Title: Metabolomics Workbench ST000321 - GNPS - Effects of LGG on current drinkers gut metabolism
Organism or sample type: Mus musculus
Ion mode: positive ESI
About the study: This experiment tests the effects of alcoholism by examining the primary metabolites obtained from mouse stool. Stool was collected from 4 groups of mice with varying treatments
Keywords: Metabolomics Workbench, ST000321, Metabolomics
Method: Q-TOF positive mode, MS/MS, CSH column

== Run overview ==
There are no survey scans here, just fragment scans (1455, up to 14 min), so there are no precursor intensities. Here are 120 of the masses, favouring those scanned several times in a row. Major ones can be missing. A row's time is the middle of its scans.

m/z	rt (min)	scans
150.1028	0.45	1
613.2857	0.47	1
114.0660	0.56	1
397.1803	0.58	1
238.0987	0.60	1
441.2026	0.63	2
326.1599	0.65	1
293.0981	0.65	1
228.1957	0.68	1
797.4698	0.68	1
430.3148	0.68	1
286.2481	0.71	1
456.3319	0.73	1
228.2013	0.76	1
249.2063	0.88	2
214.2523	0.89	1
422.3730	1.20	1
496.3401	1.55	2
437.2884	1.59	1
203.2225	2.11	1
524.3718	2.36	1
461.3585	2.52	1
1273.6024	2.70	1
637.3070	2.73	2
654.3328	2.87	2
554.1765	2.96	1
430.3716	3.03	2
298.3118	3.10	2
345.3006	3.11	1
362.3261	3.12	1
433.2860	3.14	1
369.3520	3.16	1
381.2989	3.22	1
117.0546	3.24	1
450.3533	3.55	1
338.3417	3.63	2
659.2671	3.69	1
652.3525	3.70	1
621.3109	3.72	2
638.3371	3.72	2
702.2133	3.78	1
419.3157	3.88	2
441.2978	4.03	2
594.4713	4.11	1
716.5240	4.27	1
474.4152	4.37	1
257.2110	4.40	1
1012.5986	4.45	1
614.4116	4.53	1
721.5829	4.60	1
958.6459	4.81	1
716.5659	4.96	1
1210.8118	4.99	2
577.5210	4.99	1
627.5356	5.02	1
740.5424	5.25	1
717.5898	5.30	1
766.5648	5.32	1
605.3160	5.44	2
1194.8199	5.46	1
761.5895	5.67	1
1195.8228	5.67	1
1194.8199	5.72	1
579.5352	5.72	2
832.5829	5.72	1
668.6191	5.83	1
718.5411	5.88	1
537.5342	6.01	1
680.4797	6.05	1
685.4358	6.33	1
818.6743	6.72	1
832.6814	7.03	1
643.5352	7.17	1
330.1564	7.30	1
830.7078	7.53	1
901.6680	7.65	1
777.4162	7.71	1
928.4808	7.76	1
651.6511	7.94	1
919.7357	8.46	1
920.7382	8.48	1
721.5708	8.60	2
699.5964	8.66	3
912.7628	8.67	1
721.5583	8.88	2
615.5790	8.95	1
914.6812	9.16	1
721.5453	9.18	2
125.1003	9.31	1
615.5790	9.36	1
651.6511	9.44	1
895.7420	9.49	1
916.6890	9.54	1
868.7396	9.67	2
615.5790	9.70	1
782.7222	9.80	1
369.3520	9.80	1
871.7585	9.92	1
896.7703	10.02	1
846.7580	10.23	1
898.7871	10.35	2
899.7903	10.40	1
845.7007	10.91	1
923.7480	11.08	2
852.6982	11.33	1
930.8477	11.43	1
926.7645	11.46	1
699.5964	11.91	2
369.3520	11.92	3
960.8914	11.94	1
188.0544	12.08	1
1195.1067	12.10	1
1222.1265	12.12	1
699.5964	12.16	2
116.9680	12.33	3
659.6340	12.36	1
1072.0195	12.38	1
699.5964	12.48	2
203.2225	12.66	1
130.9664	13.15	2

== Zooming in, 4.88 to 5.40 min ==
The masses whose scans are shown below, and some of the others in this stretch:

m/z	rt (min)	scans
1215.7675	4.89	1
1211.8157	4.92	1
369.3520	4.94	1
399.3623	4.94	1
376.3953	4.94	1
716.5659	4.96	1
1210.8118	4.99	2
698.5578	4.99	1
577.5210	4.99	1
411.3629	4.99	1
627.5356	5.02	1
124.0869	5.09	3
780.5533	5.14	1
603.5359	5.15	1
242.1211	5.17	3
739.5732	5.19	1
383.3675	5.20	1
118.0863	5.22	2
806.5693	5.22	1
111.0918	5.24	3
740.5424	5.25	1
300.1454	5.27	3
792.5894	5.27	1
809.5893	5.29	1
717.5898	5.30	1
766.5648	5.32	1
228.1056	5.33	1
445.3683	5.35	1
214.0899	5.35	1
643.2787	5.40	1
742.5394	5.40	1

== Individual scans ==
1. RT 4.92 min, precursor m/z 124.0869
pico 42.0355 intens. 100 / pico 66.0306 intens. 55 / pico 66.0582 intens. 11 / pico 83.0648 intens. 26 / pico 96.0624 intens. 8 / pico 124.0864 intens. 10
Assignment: Ion formula probably C6H10N3+. This scan alone may not settle the call. Some main peaks are unassigned, so the spectrum may be mixed.

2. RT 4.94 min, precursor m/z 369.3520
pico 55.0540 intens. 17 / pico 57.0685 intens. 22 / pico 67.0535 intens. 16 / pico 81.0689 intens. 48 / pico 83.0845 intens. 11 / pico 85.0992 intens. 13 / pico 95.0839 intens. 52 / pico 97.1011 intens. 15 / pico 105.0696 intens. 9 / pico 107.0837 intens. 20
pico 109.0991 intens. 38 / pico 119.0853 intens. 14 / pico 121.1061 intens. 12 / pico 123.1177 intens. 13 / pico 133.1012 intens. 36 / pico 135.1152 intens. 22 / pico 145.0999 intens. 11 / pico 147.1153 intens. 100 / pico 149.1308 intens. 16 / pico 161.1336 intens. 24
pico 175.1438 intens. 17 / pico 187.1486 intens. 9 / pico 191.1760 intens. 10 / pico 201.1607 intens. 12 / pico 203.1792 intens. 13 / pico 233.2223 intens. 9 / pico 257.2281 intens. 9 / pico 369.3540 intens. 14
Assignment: Ion formula C27H45+; adduct and structure open. This scan alone may not settle the call. Confidence 0.97.

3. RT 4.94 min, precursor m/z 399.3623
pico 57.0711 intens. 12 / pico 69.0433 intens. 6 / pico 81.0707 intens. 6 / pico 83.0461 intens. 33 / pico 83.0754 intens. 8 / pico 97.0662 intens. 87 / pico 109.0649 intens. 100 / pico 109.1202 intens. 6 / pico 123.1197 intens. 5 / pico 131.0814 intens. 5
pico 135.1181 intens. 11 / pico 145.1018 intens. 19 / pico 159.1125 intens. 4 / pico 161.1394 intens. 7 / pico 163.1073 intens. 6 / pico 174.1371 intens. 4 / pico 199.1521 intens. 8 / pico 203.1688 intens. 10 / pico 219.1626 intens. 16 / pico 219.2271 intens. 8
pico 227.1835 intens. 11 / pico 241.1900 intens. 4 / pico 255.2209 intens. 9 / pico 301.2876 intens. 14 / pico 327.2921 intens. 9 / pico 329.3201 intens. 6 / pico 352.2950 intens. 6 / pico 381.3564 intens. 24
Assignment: C28H47O+; most likely C28H46O as [M+H]+. No structure assigned.

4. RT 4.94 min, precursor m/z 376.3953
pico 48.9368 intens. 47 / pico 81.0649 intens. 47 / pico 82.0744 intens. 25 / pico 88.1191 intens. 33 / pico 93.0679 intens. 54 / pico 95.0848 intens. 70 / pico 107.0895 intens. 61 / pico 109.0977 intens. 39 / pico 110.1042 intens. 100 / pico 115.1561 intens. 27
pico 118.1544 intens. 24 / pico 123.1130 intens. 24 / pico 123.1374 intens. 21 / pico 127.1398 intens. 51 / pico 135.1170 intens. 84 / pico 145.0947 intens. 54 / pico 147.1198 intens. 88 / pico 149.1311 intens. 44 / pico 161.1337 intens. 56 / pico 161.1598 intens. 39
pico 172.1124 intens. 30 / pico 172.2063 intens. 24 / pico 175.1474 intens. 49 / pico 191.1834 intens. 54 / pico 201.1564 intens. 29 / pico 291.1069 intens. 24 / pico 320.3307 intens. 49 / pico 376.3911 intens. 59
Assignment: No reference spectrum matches. No formula scored well. Precursor loses C4H8 to 320.3307. Fragments with one fitting formula: 95.0848 C7H11+.

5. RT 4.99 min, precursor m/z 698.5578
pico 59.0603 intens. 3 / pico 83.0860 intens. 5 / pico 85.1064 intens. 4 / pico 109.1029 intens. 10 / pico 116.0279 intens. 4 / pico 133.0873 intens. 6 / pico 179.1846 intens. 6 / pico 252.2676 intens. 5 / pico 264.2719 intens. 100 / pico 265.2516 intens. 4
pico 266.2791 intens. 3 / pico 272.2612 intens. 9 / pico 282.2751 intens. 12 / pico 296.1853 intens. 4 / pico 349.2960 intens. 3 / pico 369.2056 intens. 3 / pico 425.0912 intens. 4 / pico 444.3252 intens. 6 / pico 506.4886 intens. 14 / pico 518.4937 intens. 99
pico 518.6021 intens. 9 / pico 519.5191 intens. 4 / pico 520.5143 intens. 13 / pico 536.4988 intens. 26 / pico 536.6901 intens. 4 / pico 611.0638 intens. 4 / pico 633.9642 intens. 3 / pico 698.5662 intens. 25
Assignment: Ion formula C40H76NO8+; adduct and structure open.

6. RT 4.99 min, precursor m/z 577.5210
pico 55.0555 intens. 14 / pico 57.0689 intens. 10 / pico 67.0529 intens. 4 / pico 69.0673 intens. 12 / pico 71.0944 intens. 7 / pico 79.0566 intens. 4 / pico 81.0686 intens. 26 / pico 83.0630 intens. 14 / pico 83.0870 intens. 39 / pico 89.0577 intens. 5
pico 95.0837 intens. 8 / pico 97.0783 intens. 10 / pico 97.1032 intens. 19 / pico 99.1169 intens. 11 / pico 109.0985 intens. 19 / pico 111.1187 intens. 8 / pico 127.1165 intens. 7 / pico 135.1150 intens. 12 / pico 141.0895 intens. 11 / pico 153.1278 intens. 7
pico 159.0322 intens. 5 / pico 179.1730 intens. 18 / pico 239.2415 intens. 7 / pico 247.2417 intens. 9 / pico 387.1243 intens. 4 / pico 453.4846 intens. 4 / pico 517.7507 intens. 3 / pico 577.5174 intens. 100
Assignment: Ion formula probably C37H69O4+.

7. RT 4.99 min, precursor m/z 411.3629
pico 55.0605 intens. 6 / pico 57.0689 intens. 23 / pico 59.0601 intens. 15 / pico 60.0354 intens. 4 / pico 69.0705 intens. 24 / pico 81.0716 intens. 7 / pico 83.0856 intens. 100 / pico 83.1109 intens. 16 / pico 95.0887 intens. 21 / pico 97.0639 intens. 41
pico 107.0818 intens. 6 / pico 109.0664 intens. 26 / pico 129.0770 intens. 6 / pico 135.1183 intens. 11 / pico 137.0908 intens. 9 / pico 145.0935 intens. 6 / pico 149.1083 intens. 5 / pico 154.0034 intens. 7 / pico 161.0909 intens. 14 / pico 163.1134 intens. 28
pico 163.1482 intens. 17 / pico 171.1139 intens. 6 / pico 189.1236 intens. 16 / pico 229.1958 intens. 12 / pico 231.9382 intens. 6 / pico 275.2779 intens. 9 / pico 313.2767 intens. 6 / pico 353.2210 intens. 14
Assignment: [M+H]+ of C29H46O; best candidate, uncertain: Stigmasta-4,22-dien-3-one, CCC(C=CC(C)C1CCC2C3CCC4=CC(=O)CCC4(C)C3CCC12C)C(C)C. This scan alone may not settle the call. Confidence 0.53.
Candidates for C29H46O [M+H]+, with the chance of each:
  Stigmasta-4,22-dien-3-one, CCC(C=CC(C)C1CCC2C3CCC4=CC(=O)CCC4(C)C3CCC12C)C(C)C, p=0.53
  not listed, p=0.47

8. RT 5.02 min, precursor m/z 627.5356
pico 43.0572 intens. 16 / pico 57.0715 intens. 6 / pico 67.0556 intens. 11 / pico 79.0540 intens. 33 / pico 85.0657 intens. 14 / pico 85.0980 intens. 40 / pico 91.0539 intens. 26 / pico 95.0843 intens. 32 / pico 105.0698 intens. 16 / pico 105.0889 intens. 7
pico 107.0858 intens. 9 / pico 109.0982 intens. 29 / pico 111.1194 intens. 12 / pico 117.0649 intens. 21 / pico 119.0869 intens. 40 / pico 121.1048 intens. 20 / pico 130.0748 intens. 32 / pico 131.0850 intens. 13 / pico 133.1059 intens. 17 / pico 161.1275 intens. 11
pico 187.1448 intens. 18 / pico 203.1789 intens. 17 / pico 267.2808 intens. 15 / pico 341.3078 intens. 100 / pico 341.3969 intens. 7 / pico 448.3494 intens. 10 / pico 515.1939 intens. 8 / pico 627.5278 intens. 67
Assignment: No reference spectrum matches. No formula scored well. Fragments with one fitting formula: 161.1275 C7H17N2O2+, 131.0850 C10H11+, 105.0698 C8H9+, 91.0539 C7H7+, 79.0540 C6H7+.

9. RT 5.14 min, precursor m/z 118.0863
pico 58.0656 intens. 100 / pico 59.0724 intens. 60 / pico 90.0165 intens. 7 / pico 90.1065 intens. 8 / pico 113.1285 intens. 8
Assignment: Ion formula C5H12NO2+; adduct and structure open. Confidence 1.00. Class: Carboxylic acids and derivatives.

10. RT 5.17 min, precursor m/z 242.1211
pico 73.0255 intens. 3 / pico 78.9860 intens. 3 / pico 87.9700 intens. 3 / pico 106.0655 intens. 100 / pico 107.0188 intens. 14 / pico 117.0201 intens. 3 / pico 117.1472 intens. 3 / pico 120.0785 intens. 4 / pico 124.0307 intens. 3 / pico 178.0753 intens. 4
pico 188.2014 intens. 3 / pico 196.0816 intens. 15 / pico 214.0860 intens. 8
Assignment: Ion formula probably C12H20NO2S+. This scan alone may not settle the call. Confidence 0.73.

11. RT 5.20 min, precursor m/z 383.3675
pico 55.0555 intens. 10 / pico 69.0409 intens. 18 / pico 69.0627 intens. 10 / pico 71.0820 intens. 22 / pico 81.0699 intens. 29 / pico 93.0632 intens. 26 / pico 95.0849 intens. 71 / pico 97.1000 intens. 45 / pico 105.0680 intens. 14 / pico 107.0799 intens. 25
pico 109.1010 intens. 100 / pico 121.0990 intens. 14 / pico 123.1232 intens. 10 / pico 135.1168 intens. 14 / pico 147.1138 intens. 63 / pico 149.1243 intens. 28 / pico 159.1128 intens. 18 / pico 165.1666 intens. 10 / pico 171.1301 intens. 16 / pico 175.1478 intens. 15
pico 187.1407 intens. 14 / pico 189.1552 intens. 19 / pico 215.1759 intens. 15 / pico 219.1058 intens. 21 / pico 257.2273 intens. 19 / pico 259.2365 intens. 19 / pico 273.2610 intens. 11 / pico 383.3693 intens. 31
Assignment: Ion formula probably C28H47+. Some main peaks are unassigned, so the spectrum may be mixed.

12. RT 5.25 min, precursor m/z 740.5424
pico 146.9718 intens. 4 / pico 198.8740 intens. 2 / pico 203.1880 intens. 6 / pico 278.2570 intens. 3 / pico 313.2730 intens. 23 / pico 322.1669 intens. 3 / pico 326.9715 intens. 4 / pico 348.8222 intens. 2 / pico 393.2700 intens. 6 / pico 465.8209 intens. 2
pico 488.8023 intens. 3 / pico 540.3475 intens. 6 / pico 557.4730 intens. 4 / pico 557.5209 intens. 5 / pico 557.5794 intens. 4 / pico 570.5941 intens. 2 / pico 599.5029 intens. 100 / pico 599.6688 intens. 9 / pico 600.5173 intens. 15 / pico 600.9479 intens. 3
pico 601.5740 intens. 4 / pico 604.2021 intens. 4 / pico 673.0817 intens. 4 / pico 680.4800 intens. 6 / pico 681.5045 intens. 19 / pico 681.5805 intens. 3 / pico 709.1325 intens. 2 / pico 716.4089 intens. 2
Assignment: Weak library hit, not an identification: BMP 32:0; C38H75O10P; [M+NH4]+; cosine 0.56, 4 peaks. No formula scored well.

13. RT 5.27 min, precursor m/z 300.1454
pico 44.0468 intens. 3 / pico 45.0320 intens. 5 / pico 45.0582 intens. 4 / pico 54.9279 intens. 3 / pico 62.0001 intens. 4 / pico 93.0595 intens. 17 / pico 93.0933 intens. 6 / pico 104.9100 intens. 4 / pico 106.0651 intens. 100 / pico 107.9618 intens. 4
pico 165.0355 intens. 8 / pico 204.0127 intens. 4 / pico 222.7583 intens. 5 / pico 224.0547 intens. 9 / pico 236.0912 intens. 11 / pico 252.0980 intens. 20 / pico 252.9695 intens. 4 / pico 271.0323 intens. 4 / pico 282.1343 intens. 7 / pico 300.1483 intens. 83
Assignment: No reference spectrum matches. Formula candidates: C14H22NO6+ 0.42. Fragments with one fitting formula: 106.0651 C7H8N+.

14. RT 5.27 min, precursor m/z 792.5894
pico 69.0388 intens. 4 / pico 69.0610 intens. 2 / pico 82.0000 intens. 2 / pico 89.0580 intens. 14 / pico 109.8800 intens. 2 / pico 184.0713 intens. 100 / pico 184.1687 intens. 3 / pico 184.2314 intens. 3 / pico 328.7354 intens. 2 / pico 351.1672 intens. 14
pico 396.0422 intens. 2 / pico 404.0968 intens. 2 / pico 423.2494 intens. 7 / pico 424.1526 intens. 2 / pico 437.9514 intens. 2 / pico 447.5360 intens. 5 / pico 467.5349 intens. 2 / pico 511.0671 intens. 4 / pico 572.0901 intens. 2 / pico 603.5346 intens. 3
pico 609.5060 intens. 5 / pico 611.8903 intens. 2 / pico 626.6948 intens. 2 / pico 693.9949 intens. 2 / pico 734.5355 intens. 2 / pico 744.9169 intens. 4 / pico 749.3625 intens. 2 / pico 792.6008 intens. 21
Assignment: ether phosphatidylcholine; PC O-38:6; C46H82NO7P; [M+H]+. Only the total of carbons and double bonds is known.

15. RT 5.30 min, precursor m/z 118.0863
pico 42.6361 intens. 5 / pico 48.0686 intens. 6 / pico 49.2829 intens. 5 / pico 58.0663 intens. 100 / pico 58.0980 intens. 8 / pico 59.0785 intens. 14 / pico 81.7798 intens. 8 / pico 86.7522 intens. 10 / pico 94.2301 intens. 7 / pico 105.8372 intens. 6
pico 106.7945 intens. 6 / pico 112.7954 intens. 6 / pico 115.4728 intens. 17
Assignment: Ion formula C5H12NO2+; adduct and structure open.

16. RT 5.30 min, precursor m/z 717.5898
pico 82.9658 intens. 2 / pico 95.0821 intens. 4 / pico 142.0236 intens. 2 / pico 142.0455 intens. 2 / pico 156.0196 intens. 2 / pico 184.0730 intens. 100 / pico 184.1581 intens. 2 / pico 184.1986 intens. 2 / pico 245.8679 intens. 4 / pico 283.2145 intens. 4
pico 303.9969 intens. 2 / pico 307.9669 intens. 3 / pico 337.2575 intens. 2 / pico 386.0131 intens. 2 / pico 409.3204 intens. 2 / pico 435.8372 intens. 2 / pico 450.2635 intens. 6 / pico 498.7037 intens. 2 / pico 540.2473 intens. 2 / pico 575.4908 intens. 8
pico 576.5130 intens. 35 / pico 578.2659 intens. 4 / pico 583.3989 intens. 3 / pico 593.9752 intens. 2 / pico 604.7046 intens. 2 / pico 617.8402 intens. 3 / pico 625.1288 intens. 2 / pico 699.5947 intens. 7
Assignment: Fragments are those of a sphingomyelin. Mass fits SM 35:1;O2, C40H81N2O6P, as [M+H]+.

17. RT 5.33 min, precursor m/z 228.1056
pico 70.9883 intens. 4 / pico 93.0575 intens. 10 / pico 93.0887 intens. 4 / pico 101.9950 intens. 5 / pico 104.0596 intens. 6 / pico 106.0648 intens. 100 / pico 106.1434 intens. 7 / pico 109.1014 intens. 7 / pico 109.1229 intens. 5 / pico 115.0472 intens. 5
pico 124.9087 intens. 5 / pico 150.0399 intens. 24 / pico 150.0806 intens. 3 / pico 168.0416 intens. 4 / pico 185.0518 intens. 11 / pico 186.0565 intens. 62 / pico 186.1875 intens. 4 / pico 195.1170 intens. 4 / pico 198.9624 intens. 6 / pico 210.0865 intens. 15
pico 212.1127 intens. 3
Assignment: Ion formula probably C11H18NO2S+. The call may need more than this one scan.

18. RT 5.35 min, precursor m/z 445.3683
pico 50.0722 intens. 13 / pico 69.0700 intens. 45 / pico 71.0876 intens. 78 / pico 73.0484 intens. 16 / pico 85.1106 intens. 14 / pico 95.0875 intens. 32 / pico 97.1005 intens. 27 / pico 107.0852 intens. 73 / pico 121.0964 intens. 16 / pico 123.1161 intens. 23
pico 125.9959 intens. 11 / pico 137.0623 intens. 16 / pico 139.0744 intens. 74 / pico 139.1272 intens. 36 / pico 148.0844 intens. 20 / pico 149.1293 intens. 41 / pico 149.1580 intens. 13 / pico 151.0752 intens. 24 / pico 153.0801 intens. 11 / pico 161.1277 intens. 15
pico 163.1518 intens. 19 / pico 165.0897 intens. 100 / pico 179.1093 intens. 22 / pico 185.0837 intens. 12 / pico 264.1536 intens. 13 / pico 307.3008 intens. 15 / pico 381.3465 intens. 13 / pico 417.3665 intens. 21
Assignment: Ion formula C29H49O3+; adduct and structure open. Some main peaks are unassigned, so the spectrum may be mixed.

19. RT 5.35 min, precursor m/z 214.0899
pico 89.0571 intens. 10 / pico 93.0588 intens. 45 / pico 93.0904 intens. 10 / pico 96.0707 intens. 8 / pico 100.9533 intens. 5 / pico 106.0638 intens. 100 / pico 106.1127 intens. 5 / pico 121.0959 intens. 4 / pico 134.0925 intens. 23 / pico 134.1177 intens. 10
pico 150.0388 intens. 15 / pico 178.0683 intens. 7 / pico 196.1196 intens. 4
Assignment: Ion formula probably C10H16NO2S+. The call may need more than this one scan. Confidence 0.82.

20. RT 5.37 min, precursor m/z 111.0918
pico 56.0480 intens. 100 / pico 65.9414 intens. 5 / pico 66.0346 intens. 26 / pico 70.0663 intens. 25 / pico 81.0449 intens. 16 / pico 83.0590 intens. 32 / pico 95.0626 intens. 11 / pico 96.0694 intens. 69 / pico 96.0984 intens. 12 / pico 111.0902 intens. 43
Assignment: Ion formula C6H11N2+; adduct and structure open. This scan alone may not settle the call.

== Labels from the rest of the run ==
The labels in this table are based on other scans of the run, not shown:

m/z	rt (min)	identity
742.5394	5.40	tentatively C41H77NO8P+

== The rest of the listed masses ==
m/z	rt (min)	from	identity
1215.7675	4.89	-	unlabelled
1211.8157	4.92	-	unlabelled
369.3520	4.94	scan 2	probably C27H45+
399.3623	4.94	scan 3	probably C28H46O [M+H]+
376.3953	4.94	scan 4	unlabelled
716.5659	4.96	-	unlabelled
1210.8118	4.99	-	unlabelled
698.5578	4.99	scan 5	probably C40H76NO8+
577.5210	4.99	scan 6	tentatively C37H69O4+
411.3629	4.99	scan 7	tentatively Stigmasta-4,22-dien-3-one, C29H46O [M+H]+
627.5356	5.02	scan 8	unlabelled
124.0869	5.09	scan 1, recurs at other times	tentatively C6H10N3+ (the spectrum may be mixed) (perhaps background, or a peak's tail)
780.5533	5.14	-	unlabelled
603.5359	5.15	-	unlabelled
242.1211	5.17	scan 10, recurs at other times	tentatively C12H20NO2S+ (perhaps background, or a peak's tail)
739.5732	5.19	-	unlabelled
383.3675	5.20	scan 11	tentatively C28H47+ (the spectrum may be mixed)
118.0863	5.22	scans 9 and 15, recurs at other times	C5H12NO2+ (perhaps background, or a peak's tail)
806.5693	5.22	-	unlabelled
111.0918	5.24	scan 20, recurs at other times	probably C6H11N2+ (perhaps background, or a peak's tail)
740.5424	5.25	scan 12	unlabelled
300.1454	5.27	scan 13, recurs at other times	unlabelled (perhaps background, or a peak's tail)
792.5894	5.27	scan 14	PC O-38:6, C46H82NO7P [M+H]+
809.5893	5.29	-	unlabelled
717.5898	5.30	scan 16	SM 35:1;O2, C40H81N2O6P [M+H]+
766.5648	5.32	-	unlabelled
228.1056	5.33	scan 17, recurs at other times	tentatively C11H18NO2S+ (perhaps background, or a peak's tail)
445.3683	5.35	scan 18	probably C29H49O3+ (the spectrum may be mixed)
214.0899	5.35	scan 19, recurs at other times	tentatively C10H16NO2S+ (perhaps background, or a peak's tail)
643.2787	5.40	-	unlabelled